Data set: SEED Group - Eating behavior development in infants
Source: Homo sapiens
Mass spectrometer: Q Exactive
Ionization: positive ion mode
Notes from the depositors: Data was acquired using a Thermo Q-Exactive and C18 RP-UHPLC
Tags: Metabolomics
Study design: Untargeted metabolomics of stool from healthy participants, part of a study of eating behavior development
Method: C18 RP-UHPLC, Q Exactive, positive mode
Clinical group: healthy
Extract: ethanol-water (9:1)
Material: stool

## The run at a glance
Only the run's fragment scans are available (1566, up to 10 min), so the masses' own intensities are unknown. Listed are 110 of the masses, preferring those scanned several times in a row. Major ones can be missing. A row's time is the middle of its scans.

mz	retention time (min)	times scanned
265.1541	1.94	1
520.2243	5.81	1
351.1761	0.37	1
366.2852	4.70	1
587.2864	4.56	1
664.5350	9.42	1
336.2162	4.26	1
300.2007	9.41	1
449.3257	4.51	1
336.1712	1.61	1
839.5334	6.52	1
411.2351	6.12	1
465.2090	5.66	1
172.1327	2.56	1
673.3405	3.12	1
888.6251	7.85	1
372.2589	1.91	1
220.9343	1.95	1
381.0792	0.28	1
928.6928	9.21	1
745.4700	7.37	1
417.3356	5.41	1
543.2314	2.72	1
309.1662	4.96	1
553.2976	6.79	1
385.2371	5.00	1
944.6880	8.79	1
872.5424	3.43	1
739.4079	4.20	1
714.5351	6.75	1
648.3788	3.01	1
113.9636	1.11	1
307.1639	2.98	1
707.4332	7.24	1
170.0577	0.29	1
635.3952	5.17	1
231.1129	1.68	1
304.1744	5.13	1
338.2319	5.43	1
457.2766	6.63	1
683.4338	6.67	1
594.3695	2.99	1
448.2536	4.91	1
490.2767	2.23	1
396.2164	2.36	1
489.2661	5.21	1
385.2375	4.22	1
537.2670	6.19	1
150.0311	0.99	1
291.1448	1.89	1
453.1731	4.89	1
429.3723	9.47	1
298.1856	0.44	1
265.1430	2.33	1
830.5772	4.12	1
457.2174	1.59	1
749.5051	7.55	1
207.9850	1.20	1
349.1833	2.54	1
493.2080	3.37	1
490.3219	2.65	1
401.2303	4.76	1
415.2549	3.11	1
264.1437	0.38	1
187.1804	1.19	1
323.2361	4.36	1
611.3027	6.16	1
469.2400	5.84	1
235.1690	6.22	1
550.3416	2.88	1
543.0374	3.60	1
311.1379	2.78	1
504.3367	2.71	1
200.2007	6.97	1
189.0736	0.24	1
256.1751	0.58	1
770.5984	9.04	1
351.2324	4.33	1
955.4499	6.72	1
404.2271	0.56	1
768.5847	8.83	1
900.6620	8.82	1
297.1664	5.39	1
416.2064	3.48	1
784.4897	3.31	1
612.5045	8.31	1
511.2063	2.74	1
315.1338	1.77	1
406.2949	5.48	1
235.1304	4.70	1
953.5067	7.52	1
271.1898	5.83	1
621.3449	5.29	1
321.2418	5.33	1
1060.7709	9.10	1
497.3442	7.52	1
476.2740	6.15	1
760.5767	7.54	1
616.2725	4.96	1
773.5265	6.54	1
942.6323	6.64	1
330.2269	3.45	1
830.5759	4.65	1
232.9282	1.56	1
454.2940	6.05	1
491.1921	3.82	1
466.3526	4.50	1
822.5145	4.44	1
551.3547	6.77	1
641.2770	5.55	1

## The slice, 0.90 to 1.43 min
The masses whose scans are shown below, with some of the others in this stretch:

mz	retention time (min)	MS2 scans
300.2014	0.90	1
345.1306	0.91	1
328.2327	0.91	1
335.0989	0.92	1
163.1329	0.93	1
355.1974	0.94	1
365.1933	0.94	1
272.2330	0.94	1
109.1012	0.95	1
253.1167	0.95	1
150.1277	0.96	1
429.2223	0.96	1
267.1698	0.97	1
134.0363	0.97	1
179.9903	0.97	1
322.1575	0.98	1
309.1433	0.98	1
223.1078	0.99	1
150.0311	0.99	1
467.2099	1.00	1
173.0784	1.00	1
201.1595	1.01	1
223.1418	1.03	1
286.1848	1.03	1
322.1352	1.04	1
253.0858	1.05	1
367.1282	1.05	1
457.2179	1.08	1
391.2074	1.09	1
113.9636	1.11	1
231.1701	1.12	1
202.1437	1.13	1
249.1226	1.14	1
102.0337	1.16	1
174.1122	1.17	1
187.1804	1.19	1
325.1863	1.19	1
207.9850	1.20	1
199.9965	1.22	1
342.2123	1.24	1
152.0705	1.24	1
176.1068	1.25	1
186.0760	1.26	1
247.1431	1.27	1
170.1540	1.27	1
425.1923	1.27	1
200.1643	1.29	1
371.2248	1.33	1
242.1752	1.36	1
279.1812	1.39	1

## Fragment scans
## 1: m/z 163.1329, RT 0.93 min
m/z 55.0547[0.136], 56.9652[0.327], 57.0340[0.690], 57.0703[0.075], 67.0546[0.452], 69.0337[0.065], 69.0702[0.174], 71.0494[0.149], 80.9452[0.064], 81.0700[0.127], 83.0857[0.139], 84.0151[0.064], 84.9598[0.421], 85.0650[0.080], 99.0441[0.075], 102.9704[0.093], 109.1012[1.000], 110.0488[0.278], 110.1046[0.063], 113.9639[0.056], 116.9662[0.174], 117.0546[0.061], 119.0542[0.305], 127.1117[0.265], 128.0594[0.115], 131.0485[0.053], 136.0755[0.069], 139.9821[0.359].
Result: Ion C8H19O3+, likely [M+H]+ of C8H18O3; structure open.
Assigned peaks: 55.0547 C4H7+; 57.0340 C3H5O+; 57.0703 C4H9+; 67.0546 C5H7+; 69.0337 C4H5O+; 69.0702 C5H9+; 71.0494 C4H7O+; 81.0700 C6H9+; 83.0857 C6H11+; 85.0650 C5H9O+; 109.1012 C8H13+; 127.1117 C8H15O+

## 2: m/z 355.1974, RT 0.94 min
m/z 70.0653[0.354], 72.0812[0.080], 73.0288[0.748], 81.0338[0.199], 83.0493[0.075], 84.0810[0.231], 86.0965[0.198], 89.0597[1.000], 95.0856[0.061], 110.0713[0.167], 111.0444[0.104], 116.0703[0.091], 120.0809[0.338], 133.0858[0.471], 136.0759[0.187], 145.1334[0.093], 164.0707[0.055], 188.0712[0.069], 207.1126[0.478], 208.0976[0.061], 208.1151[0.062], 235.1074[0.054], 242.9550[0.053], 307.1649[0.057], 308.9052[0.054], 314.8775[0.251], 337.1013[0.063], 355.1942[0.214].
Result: Small ions: 145.1334 C7H17N2O+, 136.0759 C8H10NO+, 120.0809 C8H10N+, 116.0703 C5H10NO2+, 111.0444 C6H7O2+, 110.0713 C5H8N3+, 95.0856 C7H11+, 89.0597 C4H9O2+, 86.0965 C5H12N+, 84.0810 C5H10N+, 83.0493 C5H7O+, 81.0338 C5H5O+, 73.0288 C3H5O2+, 72.0812 C4H10N+, 70.0653 C4H8N+. Candidate ion formulas, none certain: C16H27N4O5+ 0.28. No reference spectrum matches.

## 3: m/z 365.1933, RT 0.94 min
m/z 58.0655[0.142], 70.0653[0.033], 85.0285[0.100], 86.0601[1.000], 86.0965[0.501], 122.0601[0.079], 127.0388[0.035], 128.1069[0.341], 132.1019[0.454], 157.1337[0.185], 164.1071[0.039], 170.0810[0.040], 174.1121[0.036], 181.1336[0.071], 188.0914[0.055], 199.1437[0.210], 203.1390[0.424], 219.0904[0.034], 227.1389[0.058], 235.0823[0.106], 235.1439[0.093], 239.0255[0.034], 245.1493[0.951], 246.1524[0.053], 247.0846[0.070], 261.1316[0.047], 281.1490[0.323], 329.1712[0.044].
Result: Ion C15H29N2O8+, likely [M+H]+ of C15H28N2O8; structure open. Class: Carboxylic acids and derivatives.
Assigned peaks: 58.0655 C3H8N+; 85.0285 C4H5O2+; 86.0601 C4H8NO+; 86.0965 C5H12N+; 122.0601 C7H8NO+; 128.1069 C7H14NO+; 132.1019 C6H14NO2+; 157.1337 C8H17N2O+; 181.1336 C10H17N2O+; 188.0914 C8H14NO4+; 199.1437 C10H19N2O2+; 203.1390 C9H19N2O3+; 227.1389 C11H19N2O3+; 235.1439 C13H19N2O2+; 245.1493 C11H21N2O4+; 281.1490 C14H21N2O4+; 329.1712 C15H25N2O6+

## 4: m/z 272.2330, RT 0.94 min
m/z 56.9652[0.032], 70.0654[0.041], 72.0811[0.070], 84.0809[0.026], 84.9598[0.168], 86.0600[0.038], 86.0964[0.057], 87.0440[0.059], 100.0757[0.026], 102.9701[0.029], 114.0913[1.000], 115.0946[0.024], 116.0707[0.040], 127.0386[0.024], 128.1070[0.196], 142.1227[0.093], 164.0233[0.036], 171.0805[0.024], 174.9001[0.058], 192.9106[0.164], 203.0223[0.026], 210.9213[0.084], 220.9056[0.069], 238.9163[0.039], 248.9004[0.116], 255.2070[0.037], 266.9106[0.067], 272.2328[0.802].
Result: Tentative composition C14H30N3O2+.
Assigned peaks: 70.0654 C4H8N+; 72.0811 C4H10N+; 86.0964 C5H12N+; 87.0440 C4H7O2+; 114.0913 C6H12NO+; 128.1070 C7H14NO+; 142.1227 C8H16NO+; 272.2328 C14H30N3O2+ precursor

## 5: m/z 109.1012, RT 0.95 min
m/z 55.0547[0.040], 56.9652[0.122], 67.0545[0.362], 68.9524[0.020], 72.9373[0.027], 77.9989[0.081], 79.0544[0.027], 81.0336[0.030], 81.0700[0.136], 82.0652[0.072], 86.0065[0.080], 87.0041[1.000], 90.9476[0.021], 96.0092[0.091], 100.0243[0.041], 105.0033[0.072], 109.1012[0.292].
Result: Composition C8H13+; not identified further. A better scan would help confirm this. Some main peaks are unassigned, so the spectrum may be mixed.

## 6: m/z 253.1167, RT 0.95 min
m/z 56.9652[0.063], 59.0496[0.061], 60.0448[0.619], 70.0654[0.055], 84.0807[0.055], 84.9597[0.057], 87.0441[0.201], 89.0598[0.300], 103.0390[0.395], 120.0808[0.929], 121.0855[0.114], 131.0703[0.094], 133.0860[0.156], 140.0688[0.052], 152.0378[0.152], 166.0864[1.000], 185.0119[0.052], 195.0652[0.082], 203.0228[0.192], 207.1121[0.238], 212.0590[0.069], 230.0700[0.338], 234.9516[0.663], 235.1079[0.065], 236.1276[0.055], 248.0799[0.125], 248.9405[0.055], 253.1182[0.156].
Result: [M+H]+ of C12H16N2O4; a weak lead is Ser-phe, NC(CO)C(=O)NC(Cc1ccccc1)C(=O)O or something close to it.
Assigned peaks: 59.0496 C3H7O+; 60.0448 C2H6NO+; 70.0654 C4H8N+; 84.0807 C5H10N+; 87.0441 C4H7O2+; 89.0598 C4H9O2+; 103.0390 C4H7O3+; 120.0808 C8H10N+; 131.0703 C6H11O3+; 166.0864 C9H12NO2+; 195.0652 C10H11O4+; 207.1121 C11H15N2O2+; 235.1079 C12H15N2O3+; 253.1182 C12H17N2O4+ precursor

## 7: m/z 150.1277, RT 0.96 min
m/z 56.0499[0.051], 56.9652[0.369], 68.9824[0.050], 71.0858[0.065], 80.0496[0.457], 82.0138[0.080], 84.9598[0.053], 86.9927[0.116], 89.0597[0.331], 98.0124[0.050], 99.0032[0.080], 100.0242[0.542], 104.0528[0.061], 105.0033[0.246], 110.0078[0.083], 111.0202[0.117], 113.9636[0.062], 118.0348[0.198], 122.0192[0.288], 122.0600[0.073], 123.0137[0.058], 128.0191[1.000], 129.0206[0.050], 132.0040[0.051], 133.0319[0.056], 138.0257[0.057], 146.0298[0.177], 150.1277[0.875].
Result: Tentative composition C10H16N+. Some main peaks are unassigned, so the spectrum may be mixed.

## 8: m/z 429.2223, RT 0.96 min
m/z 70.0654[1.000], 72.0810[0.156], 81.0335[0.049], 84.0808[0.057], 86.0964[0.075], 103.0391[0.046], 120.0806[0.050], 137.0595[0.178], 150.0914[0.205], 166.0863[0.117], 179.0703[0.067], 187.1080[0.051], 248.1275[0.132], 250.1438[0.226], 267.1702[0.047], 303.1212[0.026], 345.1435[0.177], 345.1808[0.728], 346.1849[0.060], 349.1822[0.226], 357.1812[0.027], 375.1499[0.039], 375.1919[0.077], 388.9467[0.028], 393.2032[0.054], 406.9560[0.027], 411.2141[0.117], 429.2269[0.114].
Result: Ion C20H33N2O8+, likely [M+H]+ of C20H32N2O8; structure open. Class: Phenols.
Assigned peaks: 70.0654 C4H8N+; 72.0810 C4H10N+; 81.0335 C5H5O+; 84.0808 C5H10N+; 86.0964 C5H12N+; 103.0391 C4H7O3+; 120.0806 C8H10N+; 137.0595 C8H9O2+; 150.0914 C9H12NO+; 166.0863 C9H12NO2+; 179.0703 C10H11O3+; 187.1080 C8H15N2O3+; 248.1275 C14H18NO3+; 250.1438 C14H20NO3+; 267.1702 C14H23N2O3+; 345.1435 C18H21N2O5+; 345.1808 C19H25N2O4+; 375.1919 C20H27N2O5+; 393.2032 C20H29N2O6+; 411.2141 C20H31N2O7+; 429.2269 C20H33N2O8+ precursor
Candidates for C20H32N2O8 [M+H]+, with the chance of each: COc1cc(CCC(=O)NCCCCNCC(=O)C(O)C(O)C(O)CO)ccc1O (in silico): 0.22; other: 0.78

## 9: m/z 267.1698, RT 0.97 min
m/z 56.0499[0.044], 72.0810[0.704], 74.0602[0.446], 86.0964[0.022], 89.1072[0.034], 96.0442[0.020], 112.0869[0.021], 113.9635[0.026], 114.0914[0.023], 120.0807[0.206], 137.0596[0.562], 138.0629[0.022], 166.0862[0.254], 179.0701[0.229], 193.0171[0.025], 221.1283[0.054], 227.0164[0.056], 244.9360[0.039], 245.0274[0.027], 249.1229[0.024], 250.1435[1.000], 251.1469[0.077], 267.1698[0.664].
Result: [M+H]+ of C14H22N2O3; best candidate, uncertain: COc1cc(CCC(=O)NCCCCN)ccc1O. Class: Phenols.
Assigned peaks: 56.0499 C3H6N+; 72.0810 C4H10N+; 74.0602 C3H8NO+; 120.0807 C8H10N+; 137.0596 C8H9O2+; 166.0862 C9H12NO2+; 179.0701 C10H11O3+; 221.1283 C12H17N2O2+; 250.1435 C14H20NO3+; 267.1698 C14H23N2O3+ precursor
Candidates for C14H22N2O3 [M+H]+, with the chance of each: COc1cc(CCC(=O)NCCCCN)ccc1O: 0.51; COc1ccc(CCC(=O)NCCCCN)cc1O (in silico): 0.04; other: 0.45

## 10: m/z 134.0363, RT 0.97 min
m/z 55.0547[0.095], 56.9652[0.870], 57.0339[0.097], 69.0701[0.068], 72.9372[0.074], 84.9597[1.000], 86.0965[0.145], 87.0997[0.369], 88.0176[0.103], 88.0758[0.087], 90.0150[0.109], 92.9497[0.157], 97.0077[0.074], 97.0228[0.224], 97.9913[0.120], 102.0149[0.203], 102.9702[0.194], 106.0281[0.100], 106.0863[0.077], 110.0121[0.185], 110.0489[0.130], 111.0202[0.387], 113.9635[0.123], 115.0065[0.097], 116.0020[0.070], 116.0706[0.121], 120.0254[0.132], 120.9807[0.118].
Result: Reads as calcium adduct ion (CaC2H10N2O2+).

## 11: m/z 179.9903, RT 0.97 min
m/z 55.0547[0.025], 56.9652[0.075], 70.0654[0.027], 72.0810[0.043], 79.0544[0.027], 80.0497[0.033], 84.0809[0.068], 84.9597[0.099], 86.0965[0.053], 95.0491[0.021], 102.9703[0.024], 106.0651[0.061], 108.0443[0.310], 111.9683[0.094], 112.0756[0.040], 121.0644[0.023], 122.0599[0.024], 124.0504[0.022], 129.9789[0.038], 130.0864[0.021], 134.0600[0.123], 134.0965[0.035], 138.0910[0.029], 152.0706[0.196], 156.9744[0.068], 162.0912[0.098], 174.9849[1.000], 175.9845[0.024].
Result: No confident formula. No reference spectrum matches.

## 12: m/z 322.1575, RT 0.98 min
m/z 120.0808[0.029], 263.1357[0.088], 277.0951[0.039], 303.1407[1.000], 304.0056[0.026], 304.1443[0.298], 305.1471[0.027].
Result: Tentative composition C19H20N3O2+.

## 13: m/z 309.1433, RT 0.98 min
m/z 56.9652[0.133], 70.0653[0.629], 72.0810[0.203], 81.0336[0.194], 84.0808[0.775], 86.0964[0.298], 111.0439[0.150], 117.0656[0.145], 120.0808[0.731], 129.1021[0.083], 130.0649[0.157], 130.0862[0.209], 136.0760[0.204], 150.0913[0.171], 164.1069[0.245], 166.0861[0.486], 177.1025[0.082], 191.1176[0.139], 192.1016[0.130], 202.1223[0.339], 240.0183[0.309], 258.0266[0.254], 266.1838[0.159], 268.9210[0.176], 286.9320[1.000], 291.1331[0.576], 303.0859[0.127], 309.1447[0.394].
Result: Tentative composition C15H21N2O5+. The call may need more than this one scan.
Assigned peaks: 70.0653 C4H8N+; 72.0810 C4H10N+; 81.0336 C5H5O+; 84.0808 C5H10N+; 86.0964 C5H12N+; 111.0439 C6H7O2+; 117.0656 C4H9N2O2+; 120.0808 C8H10N+; 129.1021 C6H13N2O+; 130.0649 C9H8N+; 130.0862 C6H12NO2+; 136.0760 C8H10NO+; 150.0913 C9H12NO+; 164.1069 C10H14NO+; 166.0861 C9H12NO2+; 177.1025 C10H13N2O+; 191.1176 C11H15N2O+; 192.1016 C11H14NO2+; 202.1223 C13H16NO+; 291.1331 C15H19N2O4+; 309.1447 C15H21N2O5+ precursor

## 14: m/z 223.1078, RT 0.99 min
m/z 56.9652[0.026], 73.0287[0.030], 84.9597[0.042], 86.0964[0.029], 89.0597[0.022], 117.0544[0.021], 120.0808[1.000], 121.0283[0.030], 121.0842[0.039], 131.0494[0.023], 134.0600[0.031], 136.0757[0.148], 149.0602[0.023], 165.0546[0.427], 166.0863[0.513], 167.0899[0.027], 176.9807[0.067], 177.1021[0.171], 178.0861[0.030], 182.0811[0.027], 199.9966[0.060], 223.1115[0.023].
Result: Ion C11H15N2O3+, likely [M+H]+ of C11H14N2O3; structure open.
Assigned peaks: 120.0808 C8H10N+; 136.0757 C8H10NO+; 165.0546 C9H9O3+; 166.0863 C9H12NO2+; 177.1021 C10H13N2O+
Candidates for C11H14N2O3 [M+H]+, with the chance of each: Glycyl-phenylalanine, NCC(=O)NC(Cc1ccccc1)C(=O)O: 0.11; other: 0.89

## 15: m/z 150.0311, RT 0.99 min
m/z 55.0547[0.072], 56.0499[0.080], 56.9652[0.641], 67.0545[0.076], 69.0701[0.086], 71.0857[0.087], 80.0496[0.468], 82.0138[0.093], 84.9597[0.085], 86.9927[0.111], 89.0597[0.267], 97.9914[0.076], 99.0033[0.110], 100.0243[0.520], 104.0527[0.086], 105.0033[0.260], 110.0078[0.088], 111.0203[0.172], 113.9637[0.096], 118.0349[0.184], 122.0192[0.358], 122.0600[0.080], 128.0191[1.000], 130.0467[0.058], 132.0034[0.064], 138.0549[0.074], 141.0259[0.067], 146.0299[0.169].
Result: Small ions: 89.0597 C4H9O2+, 69.0701 C5H9+, 67.0545 C5H7+, 56.0499 C3H6N+, 55.0547 C4H7+. No confident formula. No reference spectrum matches.

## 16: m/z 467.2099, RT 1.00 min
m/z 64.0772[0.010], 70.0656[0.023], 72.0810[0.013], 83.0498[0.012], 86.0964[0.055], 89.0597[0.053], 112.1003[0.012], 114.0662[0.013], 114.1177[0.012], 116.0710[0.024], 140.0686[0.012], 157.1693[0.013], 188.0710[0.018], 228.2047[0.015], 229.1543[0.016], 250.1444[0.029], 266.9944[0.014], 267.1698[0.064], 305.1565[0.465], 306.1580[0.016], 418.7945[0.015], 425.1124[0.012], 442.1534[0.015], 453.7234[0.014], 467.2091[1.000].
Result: Mass differences fit C6H10O5 to 305.1565. Small ions: 116.0710 C5H10NO2+, 89.0597 C4H9O2+, 86.0964 C5H12N+. No confident formula. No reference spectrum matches.

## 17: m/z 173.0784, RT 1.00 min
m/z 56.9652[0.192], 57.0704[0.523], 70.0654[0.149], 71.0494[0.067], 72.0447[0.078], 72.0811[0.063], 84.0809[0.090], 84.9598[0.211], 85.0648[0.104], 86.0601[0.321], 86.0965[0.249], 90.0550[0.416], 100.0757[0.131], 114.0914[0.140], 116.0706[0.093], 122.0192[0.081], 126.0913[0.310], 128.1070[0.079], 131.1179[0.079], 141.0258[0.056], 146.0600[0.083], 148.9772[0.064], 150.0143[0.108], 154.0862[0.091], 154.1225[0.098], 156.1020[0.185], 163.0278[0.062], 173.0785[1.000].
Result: Small ions: 116.0706 C5H10NO2+, 100.0757 C5H10NO+, 70.0654 C4H8N+, 57.0704 C4H9+. No confident formula. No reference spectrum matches.

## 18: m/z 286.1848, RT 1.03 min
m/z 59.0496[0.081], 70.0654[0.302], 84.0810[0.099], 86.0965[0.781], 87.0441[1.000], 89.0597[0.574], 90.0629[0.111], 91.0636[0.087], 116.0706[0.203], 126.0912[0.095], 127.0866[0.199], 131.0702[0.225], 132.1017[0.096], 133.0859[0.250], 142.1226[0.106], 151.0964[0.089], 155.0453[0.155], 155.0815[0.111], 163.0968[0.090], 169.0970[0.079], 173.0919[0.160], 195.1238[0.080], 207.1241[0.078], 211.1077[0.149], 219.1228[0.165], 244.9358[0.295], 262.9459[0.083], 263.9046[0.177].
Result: Composition C11H28NO7+; not identified further.
Assigned peaks: 59.0496 C3H7O+; 87.0441 C4H7O2+; 89.0597 C4H9O2+; 131.0702 C6H11O3+; 151.0964 C6H15O4+; 219.1228 C10H19O5+

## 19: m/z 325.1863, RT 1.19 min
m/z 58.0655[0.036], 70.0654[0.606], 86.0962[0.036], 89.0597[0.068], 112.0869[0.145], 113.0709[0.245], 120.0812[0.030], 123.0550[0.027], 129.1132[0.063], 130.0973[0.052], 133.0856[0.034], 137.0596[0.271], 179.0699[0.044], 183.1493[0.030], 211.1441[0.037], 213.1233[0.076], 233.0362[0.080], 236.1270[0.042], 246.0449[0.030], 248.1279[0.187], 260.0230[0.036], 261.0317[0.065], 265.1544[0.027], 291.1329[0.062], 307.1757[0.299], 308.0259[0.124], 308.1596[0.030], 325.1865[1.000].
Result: Composition C15H25N4O4+; not identified further. Class: Phenols.
Assigned peaks: 58.0655 C3H8N+; 70.0654 C4H8N+; 86.0962 C5H12N+; 112.0869 C5H10N3+; 113.0709 C5H9N2O+; 120.0812 C8H10N+; 123.0550 C6H7N2O+; 129.1132 C5H13N4+; 130.0973 C5H12N3O+; 137.0596 C8H9O2+; 179.0699 C10H11O3+; 183.1493 C10H19N2O+; 211.1441 C11H19N2O2+; 213.1233 C10H17N2O3+; 248.1279 C14H18NO3+; 265.1544 C14H21N2O3+; 307.1757 C15H23N4O3+; 308.1596 C15H22N3O4+; 325.1865 C15H25N4O4+ precursor
Candidates for C15H24N4O4 [M+H]+, with the chance of each: COc1cc(CCC(=O)NCCC(O)CNC(=N)N)ccc1O (in silico): 0.13; other: 0.87

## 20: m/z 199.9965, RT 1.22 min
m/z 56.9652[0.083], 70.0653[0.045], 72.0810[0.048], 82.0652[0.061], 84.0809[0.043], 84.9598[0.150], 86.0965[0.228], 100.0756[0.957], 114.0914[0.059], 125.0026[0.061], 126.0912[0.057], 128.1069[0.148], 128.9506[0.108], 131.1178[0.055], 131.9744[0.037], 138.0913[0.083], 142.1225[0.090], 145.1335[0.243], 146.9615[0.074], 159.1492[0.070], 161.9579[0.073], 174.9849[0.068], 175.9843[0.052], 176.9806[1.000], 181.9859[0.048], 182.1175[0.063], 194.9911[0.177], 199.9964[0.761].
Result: Reads as iron adduct ion (FeC2H9N4O2Na+). A better scan would help confirm this.

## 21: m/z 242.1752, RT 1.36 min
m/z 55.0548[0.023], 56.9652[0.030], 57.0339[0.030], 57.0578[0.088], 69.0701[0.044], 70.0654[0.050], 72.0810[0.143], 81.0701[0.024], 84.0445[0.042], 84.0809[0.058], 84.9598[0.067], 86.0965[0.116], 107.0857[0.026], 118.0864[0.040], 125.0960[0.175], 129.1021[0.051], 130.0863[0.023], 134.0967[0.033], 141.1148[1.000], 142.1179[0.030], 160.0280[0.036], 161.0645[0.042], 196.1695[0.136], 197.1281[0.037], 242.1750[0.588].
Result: Tentative composition C13H24NO3+.
Assigned peaks: 69.0701 C5H9+; 70.0654 C4H8N+; 72.0810 C4H10N+; 84.0445 C4H6NO+; 84.0809 C5H10N+; 86.0965 C5H12N+; 118.0864 C5H12NO2+; 125.0960 C8H13O+; 196.1695 C12H22NO+; 242.1750 C13H24NO3+ precursor

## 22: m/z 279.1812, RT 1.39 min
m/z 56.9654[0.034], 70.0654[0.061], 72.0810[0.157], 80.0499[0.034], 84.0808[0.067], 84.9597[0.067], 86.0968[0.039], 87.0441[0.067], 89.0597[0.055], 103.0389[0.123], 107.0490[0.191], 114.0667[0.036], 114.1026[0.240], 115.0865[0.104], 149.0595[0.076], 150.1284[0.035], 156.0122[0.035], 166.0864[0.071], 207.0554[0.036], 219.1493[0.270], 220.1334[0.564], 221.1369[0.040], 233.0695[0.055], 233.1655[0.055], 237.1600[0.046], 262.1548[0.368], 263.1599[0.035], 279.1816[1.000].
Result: Ion C14H23N4O2+, likely [M+H]+ of C14H22N4O2; structure open.
Assigned peaks: 70.0654 C4H8N+; 72.0810 C4H10N+; 80.0499 C5H6N+; 84.0808 C5H10N+; 86.0968 C5H12N+; 87.0441 C4H7O2+; 107.0490 C7H7O+; 114.0667 C4H8N3O+; 114.1026 C5H12N3+; 115.0865 C5H11N2O+; 149.0595 C9H9O2+; 150.1284 C10H16N+; 166.0864 C9H12NO2+; 219.1493 C13H19N2O+; 220.1334 C13H18NO2+; 237.1600 C13H21N2O2+; 262.1548 C14H20N3O2+; 279.1816 C14H23N4O2+ precursor
Candidates for C14H22N4O2 [M+H]+, with the chance of each: N=C(N)NCCCCNC(=O)CCc1ccc(O)cc1 (in silico): 0.22; other: 0.78

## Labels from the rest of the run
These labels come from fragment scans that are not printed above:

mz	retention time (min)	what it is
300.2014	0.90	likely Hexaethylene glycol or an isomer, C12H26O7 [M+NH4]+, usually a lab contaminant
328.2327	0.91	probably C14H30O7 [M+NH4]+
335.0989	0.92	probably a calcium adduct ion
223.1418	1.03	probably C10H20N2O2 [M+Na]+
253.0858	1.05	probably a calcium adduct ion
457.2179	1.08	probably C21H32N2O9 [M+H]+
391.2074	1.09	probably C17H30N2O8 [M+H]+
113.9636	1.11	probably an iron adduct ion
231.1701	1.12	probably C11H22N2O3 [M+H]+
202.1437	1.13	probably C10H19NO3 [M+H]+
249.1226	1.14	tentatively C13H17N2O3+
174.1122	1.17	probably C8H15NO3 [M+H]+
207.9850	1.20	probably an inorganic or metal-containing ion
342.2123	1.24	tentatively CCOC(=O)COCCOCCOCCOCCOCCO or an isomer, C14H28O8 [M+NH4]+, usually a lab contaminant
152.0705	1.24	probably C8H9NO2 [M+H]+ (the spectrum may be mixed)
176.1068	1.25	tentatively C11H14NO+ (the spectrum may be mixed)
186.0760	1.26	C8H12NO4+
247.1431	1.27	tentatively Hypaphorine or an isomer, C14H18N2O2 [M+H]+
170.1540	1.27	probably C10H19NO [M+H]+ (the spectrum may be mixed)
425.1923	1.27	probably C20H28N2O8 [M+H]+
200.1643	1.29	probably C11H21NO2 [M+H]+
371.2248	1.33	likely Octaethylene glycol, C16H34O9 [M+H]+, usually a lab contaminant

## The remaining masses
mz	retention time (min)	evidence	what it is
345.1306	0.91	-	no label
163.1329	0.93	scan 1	probably C8H18O3 [M+H]+
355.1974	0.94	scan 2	no label
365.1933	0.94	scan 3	probably C15H28N2O8 [M+H]+
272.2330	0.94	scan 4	tentatively C14H30N3O2+
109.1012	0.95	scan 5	probably C8H13+ (the spectrum may be mixed)
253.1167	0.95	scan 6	tentatively Ser-phe or an isomer, C12H16N2O4 [M+H]+
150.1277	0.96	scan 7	tentatively C10H16N+ (the spectrum may be mixed)
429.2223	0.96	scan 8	probably C20H32N2O8 [M+H]+
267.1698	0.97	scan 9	tentatively COc1cc(CCC(=O)NCCCCN)ccc1O, C14H22N2O3 [M+H]+
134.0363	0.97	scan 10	probably a calcium adduct ion
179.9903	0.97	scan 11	no label
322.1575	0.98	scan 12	tentatively C19H20N3O2+
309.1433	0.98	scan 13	tentatively C15H21N2O5+
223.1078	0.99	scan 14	probably C11H14N2O3 [M+H]+
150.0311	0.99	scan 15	no label
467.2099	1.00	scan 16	no label
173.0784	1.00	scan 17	no label
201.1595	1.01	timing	probably [M+H]+ of the molecule that gives 223.1418 (C10H20N2O2)
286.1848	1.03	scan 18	C11H28NO7+
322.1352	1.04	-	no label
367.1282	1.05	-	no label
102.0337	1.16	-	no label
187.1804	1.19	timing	probably [M+NH4]+ of the molecule that gives 170.1540 (C10H19NO)
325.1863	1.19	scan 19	C15H25N4O4+
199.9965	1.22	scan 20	probably an iron adduct ion
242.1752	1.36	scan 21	tentatively C13H24NO3+
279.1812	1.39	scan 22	probably C14H22N4O2 [M+H]+

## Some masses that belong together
- At 1.03 min, 2 masses probably come from one molecule, C10H20N2O2: 223.1418 [M+Na]+ and 201.1595 [M+H]+.
- At 1.27 min, 2 masses probably come from one molecule, C10H19NO: 170.1540 [M+H]+ and 187.1804 [M+NH4]+.